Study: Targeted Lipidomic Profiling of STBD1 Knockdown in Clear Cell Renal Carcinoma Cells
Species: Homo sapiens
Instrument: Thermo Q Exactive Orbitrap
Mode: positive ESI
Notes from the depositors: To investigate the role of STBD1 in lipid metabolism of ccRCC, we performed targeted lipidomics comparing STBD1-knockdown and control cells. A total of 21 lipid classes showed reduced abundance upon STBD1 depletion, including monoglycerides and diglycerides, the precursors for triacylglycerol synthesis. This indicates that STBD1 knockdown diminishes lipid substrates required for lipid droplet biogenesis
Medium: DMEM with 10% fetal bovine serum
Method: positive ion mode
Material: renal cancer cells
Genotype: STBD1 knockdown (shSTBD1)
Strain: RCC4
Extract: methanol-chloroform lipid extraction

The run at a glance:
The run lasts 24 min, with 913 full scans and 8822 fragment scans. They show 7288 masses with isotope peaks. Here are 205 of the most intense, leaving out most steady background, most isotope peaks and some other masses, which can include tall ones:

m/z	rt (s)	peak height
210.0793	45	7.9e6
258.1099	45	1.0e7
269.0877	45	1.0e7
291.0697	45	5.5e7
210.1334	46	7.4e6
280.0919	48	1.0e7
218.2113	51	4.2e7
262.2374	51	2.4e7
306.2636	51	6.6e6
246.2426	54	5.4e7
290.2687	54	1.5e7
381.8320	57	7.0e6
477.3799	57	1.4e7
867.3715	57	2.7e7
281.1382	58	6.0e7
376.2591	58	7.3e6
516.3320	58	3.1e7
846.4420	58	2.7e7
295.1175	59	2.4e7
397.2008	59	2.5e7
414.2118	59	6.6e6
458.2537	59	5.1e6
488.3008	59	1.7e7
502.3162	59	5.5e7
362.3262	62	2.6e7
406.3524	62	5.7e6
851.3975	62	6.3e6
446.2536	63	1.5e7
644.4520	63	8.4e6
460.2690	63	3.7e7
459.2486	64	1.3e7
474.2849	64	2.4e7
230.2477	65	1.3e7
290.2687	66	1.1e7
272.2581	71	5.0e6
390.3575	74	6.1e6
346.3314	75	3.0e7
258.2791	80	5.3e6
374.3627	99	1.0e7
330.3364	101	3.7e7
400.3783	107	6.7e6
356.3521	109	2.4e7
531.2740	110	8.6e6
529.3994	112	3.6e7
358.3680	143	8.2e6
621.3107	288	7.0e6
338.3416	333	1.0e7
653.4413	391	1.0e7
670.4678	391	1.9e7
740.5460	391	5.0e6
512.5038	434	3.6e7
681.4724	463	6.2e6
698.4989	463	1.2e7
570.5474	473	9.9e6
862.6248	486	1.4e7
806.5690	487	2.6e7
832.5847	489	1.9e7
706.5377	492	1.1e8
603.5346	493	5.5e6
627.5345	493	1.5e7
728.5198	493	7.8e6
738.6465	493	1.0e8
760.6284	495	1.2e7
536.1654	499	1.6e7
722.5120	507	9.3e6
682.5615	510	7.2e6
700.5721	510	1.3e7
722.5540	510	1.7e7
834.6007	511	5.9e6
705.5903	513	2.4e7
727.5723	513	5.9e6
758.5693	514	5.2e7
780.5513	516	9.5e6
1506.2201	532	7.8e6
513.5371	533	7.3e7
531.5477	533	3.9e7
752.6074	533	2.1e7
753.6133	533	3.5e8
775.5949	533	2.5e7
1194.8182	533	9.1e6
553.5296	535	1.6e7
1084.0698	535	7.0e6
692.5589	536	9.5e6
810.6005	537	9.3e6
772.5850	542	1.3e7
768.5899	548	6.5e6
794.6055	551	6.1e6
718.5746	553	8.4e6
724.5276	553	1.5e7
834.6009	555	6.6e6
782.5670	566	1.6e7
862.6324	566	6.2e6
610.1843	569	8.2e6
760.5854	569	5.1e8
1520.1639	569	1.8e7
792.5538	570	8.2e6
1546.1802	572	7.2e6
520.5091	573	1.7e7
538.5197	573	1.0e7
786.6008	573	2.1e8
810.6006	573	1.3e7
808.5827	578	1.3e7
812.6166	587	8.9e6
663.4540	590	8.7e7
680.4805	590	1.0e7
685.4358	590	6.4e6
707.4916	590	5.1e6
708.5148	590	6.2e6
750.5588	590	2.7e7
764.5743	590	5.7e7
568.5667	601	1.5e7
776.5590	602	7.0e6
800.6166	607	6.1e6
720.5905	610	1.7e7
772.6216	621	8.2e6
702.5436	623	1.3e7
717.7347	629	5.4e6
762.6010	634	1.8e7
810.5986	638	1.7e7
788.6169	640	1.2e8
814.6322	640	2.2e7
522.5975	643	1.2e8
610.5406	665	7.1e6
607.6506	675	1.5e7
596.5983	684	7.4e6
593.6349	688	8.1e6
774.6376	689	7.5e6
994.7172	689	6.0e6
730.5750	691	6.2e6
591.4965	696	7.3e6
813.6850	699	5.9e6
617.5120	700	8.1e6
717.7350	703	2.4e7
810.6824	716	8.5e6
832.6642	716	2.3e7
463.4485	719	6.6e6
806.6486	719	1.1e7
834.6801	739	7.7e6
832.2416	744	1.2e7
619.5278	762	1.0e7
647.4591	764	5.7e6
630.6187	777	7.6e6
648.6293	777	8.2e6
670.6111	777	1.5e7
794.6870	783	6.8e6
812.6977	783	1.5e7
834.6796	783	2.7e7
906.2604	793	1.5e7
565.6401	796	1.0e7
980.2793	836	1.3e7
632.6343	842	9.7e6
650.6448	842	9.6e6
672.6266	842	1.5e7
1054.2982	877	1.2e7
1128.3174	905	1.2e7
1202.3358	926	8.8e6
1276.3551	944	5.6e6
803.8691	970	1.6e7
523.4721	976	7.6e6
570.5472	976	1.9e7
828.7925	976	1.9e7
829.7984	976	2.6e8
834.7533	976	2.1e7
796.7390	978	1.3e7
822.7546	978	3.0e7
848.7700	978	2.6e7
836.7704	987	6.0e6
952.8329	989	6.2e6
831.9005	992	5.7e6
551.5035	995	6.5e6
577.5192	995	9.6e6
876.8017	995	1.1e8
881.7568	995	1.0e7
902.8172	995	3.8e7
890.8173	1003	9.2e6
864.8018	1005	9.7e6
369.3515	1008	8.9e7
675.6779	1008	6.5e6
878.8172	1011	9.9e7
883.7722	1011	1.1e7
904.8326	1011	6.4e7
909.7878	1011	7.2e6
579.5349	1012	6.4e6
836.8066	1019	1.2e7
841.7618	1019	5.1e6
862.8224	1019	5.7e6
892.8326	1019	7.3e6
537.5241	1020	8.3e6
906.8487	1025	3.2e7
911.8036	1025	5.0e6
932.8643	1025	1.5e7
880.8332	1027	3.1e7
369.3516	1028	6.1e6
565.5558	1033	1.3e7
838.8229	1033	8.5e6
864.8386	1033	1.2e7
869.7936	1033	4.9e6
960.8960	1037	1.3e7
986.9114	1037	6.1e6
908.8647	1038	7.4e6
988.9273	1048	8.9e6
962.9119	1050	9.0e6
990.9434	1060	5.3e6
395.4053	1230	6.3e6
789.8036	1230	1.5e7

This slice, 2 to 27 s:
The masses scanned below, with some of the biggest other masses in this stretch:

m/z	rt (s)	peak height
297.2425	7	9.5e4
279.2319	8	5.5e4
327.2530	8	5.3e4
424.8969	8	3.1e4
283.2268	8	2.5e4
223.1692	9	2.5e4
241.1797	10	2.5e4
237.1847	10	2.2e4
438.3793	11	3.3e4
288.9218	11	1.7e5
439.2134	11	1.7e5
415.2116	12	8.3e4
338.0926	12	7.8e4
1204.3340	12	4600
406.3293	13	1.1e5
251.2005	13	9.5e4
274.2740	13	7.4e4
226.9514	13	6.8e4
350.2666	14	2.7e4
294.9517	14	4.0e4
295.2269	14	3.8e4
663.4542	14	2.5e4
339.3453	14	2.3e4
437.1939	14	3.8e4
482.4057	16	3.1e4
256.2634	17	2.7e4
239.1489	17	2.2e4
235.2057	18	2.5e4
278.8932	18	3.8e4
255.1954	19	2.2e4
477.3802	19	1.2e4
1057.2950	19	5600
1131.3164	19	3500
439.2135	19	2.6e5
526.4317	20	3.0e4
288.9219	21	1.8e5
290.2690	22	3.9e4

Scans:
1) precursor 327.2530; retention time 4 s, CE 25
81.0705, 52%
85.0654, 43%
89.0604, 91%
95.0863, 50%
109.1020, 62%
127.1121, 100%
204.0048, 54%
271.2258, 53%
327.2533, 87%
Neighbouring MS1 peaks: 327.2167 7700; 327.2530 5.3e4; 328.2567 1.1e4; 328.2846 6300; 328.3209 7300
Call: Ion formula C19H35O4+; adduct and structure open.
Annotated peaks: 81.0705 = C6H9+ | 85.0654 = C5H9O+ | 95.0863 = C7H11+ | 109.1020 = C8H13+ | 127.1121 = C8H15O+ | 327.2533 = precursor

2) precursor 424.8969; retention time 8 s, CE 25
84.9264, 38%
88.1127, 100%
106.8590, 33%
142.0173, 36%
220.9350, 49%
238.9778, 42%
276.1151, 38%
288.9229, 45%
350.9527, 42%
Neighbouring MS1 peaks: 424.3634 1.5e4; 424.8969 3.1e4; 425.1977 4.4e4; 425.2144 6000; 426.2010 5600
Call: Reads as inorganic or metal-containing ion. The spectrum may be mixed.

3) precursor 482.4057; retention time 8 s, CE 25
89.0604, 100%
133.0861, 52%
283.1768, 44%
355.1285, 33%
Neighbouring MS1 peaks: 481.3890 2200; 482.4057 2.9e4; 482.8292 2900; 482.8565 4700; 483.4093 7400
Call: C25H56NO7+; most likely C25H52O7 as [M+NH4]+. No structure assigned. Class: Organooxygen compounds. This scan alone may not settle the call.
Annotated peaks: 283.1768 = C12H27O7+

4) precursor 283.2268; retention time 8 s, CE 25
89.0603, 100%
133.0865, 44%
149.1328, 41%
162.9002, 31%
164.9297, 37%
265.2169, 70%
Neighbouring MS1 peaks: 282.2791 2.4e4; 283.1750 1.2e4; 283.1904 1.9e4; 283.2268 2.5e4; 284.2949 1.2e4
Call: Tentative composition C17H31O3+. The spectrum may be mixed.
Annotated peaks: 149.1328 = C11H17+ | 265.2169 = C17H29O2+ (H2O lost)

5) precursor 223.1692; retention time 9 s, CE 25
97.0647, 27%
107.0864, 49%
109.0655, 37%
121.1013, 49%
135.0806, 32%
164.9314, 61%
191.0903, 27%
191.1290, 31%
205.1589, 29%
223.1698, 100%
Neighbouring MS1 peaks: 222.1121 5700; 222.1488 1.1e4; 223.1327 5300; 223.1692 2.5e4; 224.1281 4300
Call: Ion formula C14H23O2+; adduct and structure open.
Chance of each structure for C14H22O2 [M+H]+: 2-ethenyl-2,7,8-trimethyl-1-oxaspiro[4.5]decan-6-one, C=CC1(C)CCC2(CCC(C)C(C)C2=O)O1 0.09 | CC(C)C1CCC(C)C2(O)CCC(=O)C=C12 0.05 | C=CC1(C)CC=C(C2(O)CCC(C)C2C)O1 0.05 | CC(C)C(CO)C1CC2(C)C=CC1CC2=O 0.03 | not listed 0.78
Annotated peaks: 97.0647 = C6H9O+ | 107.0864 = C8H11+ | 109.0655 = C7H9O+ | 121.1013 = C9H13+ | 135.0806 = C9H11O+ (C5H12O lost) | 205.1589 = C14H21O+ (H2O lost) | 223.1698 = precursor

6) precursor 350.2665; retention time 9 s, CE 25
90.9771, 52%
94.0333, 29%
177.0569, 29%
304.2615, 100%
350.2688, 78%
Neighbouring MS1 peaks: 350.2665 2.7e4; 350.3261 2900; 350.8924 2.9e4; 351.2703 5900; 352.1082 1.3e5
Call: Tentative composition C19H37NNaO3+.

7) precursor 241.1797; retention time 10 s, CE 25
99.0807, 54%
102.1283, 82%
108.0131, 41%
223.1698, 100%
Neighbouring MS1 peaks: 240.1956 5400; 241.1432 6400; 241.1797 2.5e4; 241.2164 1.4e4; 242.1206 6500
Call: Ion formula C14H25O3+; adduct and structure open.
Annotated peaks: 99.0807 = C6H11O+ | 223.1698 = C14H23O2+ (H2O lost)

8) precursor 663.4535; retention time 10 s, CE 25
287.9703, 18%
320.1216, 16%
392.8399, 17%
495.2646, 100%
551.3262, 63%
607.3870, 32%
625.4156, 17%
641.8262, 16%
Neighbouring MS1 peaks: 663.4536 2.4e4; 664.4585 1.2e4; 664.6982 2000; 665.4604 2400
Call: Ion formula C42H64O4P+; adduct and structure open. This scan alone may not settle the call.

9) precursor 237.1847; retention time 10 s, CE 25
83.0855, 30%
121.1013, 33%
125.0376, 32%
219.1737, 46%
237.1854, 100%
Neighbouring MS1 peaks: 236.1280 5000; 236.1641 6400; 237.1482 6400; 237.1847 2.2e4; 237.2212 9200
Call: Tentative composition C15H25O2+. The spectrum may be mixed.

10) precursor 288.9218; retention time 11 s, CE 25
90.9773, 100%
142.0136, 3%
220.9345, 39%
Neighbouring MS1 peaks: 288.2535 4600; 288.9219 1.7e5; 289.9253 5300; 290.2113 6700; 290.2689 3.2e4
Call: Reads as inorganic or metal-containing ion. This scan alone may not settle the call.

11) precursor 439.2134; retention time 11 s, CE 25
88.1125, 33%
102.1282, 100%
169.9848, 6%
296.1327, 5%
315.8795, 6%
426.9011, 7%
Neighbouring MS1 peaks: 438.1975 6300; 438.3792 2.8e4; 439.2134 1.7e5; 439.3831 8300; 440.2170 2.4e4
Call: Fragments with one fitting formula: 102.1282 C6H16N+, 88.1125 C5H14N+. Candidate ion formulas, none certain: C27H27N4O2+, score 0.21. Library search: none.

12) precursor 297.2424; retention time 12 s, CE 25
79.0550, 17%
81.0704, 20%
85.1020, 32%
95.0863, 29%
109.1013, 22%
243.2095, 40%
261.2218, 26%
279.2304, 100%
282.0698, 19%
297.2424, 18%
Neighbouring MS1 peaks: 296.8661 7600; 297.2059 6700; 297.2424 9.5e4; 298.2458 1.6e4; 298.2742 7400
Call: Ion formula C18H33O3+; adduct and structure open.

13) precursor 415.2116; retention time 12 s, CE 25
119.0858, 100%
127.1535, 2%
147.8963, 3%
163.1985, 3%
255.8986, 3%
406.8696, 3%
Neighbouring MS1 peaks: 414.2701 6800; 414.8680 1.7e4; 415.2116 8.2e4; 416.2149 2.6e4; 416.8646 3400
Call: Ion formula C24H31O6+; adduct and structure open.
Chance of each structure: Schizandrin, COc1cc2c(c(OC)c1OC)-c1c(cc(OC)c(OC)c1OC)CC(C)(O)C(C)C2 as [M+H-H2O]+ 0.47 | Dimethyldibenzylidene sorbitol, Cc1ccc(C2OC3COC(c4ccc(C)c(C)c4)OC3C(C(O)CO)O2)cc1C as [M+H]+ 0.05 | CCc1ccc(C2OC3COC(c4ccc(CC)cc4)OC3C(C(O)CO)O2)cc1 as [M+H]+ 0.03 | not listed 0.45
Annotated peaks: 119.0858 = C9H11+

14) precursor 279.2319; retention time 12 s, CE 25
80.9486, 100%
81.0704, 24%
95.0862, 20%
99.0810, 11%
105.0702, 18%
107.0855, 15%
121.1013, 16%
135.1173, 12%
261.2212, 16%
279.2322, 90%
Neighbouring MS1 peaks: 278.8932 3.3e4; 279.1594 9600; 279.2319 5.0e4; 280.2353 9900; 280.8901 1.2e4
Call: Ion formula C18H31O2+; adduct and structure open. This scan alone may not settle the call. The spectrum may be mixed.
Annotated peaks: 81.0704 = C6H9+ | 95.0862 = C7H11+ | 99.0810 = C6H11O+ | 105.0702 = C8H9+ | 107.0855 = C8H11+ | 121.1013 = C9H13+ | 135.1173 = C10H15+ | 279.2322 = precursor

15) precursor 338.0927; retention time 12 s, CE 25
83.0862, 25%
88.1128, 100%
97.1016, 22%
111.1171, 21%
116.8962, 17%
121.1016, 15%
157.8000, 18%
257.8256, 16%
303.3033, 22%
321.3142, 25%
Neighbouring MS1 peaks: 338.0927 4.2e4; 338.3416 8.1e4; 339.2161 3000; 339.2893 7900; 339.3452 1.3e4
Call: Fragments with one fitting formula: 121.1016 C9H13+, 111.1171 C8H15+, 97.1016 C7H13+, 88.1128 C5H14N+, 83.0862 C6H11+. No confident formula. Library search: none. The spectrum may be mixed.

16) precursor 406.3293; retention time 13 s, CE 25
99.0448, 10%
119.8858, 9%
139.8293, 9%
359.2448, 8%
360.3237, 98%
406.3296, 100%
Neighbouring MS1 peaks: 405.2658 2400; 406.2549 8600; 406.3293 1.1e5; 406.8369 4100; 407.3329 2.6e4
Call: Tentative composition C23H45NNaO3+.

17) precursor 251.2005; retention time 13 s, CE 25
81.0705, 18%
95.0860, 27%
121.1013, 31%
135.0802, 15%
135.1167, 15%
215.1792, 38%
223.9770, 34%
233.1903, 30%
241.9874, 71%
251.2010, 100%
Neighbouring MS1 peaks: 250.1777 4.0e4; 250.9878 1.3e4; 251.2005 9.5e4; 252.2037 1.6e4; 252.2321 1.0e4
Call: Ion formula C16H27O2+; adduct and structure open.
Annotated peaks: 81.0705 = C6H9+ | 95.0860 = C7H11+ | 121.1013 = C9H13+ | 135.0802 = C9H11O+ | 135.1167 = C10H15+ | 233.1903 = C16H25O+ (H2O lost) | 251.2010 = precursor

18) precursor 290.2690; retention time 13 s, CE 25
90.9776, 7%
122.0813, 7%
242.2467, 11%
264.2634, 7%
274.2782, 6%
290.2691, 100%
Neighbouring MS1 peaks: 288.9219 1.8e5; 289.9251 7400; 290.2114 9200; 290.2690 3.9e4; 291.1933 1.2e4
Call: Tentative composition C16H36NO3+.

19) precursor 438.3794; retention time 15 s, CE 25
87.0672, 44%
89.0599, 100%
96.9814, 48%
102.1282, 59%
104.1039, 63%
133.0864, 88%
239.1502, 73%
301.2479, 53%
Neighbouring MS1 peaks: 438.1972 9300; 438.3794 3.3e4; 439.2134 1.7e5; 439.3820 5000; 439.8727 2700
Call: Ion formula C23H52NO6+; adduct and structure open.
Annotated peaks: 239.1502 = C10H23O6+

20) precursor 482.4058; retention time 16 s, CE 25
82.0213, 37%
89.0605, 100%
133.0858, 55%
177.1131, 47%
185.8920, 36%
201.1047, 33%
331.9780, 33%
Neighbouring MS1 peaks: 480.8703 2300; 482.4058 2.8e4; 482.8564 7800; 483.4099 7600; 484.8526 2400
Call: C25H56NO7+; most likely C25H52O7 as [M+NH4]+. No structure assigned. Class: Organooxygen compounds. This scan alone may not settle the call.

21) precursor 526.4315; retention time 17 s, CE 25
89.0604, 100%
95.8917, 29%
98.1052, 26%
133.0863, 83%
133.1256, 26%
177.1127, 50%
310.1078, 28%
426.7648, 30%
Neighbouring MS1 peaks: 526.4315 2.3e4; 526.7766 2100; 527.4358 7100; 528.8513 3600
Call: Tentative composition C27H60NO8+.
Chance of each structure for C27H56O8 [M+NH4]+: CCCCCCCCCCCCCOCCOCCOCCOCCOCCOCCOCCO 0.11 | not listed 0.89

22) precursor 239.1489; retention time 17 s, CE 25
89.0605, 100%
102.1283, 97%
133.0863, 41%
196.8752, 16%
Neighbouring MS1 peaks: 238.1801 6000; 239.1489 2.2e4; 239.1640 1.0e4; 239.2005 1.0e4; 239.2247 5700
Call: Ion formula C10H23O6+; adduct and structure open. Class: Organooxygen compounds. Possibly formed in the source.
Annotated peaks: 89.0605 = C4H9O2+ | 133.0863 = C6H13O3+

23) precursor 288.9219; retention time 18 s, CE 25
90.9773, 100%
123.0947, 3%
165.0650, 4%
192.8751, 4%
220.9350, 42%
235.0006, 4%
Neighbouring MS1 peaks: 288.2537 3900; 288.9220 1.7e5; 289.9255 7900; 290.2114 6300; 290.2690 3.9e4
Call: Reads as inorganic or metal-containing ion.

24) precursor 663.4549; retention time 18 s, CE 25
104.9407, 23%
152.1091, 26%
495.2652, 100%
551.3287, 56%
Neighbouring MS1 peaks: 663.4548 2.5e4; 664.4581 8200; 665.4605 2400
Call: Ion formula C42H64O4P+; adduct and structure open. This scan alone may not settle the call.

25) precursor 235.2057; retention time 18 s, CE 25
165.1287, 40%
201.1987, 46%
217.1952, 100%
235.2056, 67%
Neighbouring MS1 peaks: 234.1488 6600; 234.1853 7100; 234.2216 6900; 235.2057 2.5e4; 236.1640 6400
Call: Ion formula C16H27O+; adduct and structure open.
Annotated peaks: 165.1287 = C11H17O+ (C5H10 lost) | 217.1952 = C16H25+ (H2O lost) | 235.2056 = precursor

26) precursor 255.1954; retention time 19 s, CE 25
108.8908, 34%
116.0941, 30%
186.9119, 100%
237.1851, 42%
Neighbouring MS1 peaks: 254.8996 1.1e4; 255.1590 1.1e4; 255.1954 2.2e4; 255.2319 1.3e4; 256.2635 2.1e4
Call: Tentative composition C15H27O3+. Much of the strong signal is not assigned to this ion. The spectrum may be mixed.

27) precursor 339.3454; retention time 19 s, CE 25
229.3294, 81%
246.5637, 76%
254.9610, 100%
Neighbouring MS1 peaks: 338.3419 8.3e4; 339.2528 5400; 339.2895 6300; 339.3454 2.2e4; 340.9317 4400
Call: Tentative composition C22H44NO+. The selected precursor is its M+1 isotope peak.

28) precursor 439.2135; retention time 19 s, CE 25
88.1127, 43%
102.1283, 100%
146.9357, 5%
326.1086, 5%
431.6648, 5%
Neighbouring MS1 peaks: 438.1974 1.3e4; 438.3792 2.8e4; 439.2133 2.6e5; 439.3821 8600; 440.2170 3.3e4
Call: Fragments with one fitting formula: 102.1283 C6H16N+, 88.1127 C5H14N+. No confident formula. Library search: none.

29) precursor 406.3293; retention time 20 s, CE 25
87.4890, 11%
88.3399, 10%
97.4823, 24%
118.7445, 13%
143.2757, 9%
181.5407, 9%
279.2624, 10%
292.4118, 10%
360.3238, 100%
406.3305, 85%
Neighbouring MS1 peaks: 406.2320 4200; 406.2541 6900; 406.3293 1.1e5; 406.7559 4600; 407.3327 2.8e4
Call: Tentative composition C23H45NNaO3+. This scan alone may not settle the call.

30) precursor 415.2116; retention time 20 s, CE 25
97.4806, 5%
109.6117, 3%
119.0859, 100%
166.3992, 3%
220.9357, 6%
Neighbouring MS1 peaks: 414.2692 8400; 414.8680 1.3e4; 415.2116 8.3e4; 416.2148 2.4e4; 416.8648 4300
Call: Tentative composition C24H31O6+. This scan alone may not settle the call.
Chance of each structure: Schizandrin, COc1cc2c(c(OC)c1OC)-c1c(cc(OC)c(OC)c1OC)CC(C)(O)C(C)C2 as [M+H-H2O]+ 0.28 | Dimethyldibenzylidene sorbitol, Cc1ccc(C2OC3COC(c4ccc(C)c(C)c4)OC3C(C(O)CO)O2)cc1C as [M+H]+ 0.05 | CCc1ccc(C2OC3COC(c4ccc(CC)cc4)OC3C(C(O)CO)O2)cc1 as [M+H]+ 0.03 | not listed 0.64
Annotated peaks: 119.0859 = C9H11+

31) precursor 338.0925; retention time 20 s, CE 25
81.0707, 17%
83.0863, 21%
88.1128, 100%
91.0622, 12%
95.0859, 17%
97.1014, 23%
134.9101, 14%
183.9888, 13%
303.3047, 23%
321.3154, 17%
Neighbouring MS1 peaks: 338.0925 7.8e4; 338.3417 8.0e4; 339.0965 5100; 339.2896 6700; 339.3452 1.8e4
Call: Fragments with one fitting formula: 97.1014 C7H13+, 95.0859 C7H11+, 88.1128 C5H14N+, 83.0863 C6H11+, 81.0707 C6H9+. No confident formula. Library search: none. The spectrum may be mixed.

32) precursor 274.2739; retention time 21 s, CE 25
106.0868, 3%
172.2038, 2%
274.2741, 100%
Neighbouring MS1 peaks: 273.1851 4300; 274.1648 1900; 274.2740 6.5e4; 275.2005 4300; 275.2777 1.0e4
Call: Tentative composition C16H36NO2+. This scan alone may not settle the call.
Chance of each structure for C16H32O2 [M+NH4]+: Palmitic acid, CCCCCCCCCCCCCCCC(=O)O 0.28 | not listed 0.72
Annotated peaks: 106.0868 = C4H12NO2+ | 274.2741 = precursor

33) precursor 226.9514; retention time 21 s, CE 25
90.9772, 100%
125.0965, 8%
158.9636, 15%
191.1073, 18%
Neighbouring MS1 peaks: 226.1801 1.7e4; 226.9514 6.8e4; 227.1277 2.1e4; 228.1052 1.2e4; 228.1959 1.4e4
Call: Reads as salt cluster ion.

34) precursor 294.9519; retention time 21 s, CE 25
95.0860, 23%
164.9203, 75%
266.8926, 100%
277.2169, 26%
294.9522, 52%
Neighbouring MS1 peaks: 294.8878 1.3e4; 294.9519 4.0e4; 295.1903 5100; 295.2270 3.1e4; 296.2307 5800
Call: Reads as inorganic or metal-containing ion. This scan alone may not settle the call. The spectrum may be mixed.

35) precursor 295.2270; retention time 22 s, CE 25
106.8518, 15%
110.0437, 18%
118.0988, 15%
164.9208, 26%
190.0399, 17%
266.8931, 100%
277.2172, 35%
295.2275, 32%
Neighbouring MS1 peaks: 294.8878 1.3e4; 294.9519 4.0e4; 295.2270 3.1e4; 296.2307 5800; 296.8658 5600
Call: Tentative composition C18H31O3+. This scan alone may not settle the call. Much of the strong signal is not assigned to this ion. The spectrum may be mixed.

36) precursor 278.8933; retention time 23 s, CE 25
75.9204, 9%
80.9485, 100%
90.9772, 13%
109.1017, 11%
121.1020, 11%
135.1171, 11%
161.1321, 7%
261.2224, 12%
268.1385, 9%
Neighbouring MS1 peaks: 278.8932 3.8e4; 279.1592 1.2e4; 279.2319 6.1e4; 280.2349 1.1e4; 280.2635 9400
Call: Reads as inorganic or metal-containing ion. This scan alone may not settle the call. The spectrum may be mixed.

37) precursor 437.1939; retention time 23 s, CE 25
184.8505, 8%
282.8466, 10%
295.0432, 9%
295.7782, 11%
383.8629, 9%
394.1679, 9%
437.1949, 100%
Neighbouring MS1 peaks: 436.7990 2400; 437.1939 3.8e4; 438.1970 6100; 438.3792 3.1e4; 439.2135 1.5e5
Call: Tentative composition C24H30NaO6+. Another ion of the same compound would help confirm this.

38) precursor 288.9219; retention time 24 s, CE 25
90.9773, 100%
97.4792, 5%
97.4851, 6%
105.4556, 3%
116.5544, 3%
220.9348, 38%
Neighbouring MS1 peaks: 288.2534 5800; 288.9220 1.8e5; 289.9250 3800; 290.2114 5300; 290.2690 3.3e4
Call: Reads as inorganic or metal-containing ion. This scan alone may not settle the call.

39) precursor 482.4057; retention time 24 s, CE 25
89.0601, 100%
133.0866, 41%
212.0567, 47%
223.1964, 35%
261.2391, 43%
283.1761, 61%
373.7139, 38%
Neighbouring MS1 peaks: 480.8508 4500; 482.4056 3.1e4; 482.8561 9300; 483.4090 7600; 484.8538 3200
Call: C25H56NO7+; most likely C25H52O7 as [M+NH4]+. No structure assigned. Class: Organooxygen compounds. This scan alone may not settle the call.
Chance of each structure for C25H52O7 [M+NH4]+: CCCCCCCCCCCCCOCCOCCOCCOCCOCCOCCO 0.23 | CCCCCCCCCCCC(C)OCCOCCOCCOCCOCCOCCO (in silico) 0.05 | not listed 0.72
Annotated peaks: 283.1761 = C12H27O7+

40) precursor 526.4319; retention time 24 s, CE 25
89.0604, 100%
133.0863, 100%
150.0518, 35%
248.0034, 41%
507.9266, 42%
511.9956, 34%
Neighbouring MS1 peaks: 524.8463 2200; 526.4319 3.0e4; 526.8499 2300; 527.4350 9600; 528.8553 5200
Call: Tentative composition C27H60NO8+. This scan alone may not settle the call.
Chance of each structure for C27H56O8 [M+NH4]+: CCCCCCCCCCCCCOCCOCCOCCOCCOCCOCCOCCO 0.17 | not listed 0.83

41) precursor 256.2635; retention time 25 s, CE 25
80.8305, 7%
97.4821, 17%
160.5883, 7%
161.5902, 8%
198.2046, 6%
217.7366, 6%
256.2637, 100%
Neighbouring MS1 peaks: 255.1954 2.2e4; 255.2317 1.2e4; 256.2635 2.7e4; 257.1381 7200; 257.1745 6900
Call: Ion formula C16H34NO+; adduct and structure open. This scan alone may not settle the call.

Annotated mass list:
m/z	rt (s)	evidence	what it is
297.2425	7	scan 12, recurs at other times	probably C18H33O3+ (perhaps background, or a peak's tail)
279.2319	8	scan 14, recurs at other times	probably C18H31O2+ (the spectrum may be mixed) (perhaps background, or a peak's tail)
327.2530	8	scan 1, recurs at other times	C19H35O4+ (perhaps background, or a peak's tail)
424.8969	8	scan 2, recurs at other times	probably an inorganic or metal-containing ion (perhaps background, or a peak's tail)
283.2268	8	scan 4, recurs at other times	tentatively C17H31O3+ (the spectrum may be mixed) (perhaps background, or a peak's tail)
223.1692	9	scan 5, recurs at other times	C14H23O2+ (perhaps background, or a peak's tail)
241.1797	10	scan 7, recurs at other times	C14H25O3+ (perhaps background, or a peak's tail)
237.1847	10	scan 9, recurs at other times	tentatively C15H25O2+ (the spectrum may be mixed) (perhaps background, or a peak's tail)
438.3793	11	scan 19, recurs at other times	C23H52NO6+ (perhaps background, or a peak's tail)
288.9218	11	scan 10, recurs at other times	probably an inorganic or metal-containing ion (perhaps background, or a peak's tail)
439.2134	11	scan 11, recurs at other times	unlabelled (perhaps background, or a peak's tail)
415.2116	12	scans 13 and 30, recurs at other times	C24H31O6+ (perhaps background, or a peak's tail)
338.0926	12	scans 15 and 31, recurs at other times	unlabelled (perhaps background, or a peak's tail)
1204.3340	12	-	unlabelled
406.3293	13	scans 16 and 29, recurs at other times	tentatively C23H45NNaO3+ (perhaps background, or a peak's tail)
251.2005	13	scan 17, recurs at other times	C16H27O2+ (perhaps background, or a peak's tail)
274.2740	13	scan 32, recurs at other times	tentatively C16H36NO2+ (perhaps background, or a peak's tail)
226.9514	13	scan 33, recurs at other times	probably a salt cluster ion (perhaps background, or a peak's tail)
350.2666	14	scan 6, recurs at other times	tentatively C19H37NNaO3+ (perhaps background, or a peak's tail)
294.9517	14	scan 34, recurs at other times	probably an inorganic or metal-containing ion (perhaps background, or a peak's tail)
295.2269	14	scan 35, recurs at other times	tentatively C18H31O3+ (the spectrum may be mixed) (perhaps background, or a peak's tail)
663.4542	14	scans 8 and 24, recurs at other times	probably C42H64O4P+ (perhaps background, or a peak's tail)
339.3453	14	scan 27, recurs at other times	perhaps an isotope peak of C22H44NO+ (perhaps background, or a peak's tail)
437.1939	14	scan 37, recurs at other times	tentatively C24H30NaO6+ (perhaps background, or a peak's tail)
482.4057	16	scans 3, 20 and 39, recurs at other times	probably C25H52O7 [M+NH4]+ (perhaps background, or a peak's tail)
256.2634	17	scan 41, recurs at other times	probably C16H34NO+ (perhaps background, or a peak's tail)
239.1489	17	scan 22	C10H23O6+
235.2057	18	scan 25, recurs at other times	C16H27O+ (perhaps background, or a peak's tail)
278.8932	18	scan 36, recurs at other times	probably an inorganic or metal-containing ion (perhaps background, or a peak's tail)
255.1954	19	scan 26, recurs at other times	tentatively C15H27O3+ (the spectrum may be mixed) (perhaps background, or a peak's tail)
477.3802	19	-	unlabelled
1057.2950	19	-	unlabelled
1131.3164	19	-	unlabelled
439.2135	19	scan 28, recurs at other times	unlabelled (perhaps background, or a peak's tail)
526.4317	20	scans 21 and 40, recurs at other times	tentatively C27H60NO8+ (perhaps background, or a peak's tail)
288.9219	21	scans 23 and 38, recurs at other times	probably an inorganic or metal-containing ion (perhaps background, or a peak's tail)
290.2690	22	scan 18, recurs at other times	tentatively C16H36NO3+ (perhaps background, or a peak's tail)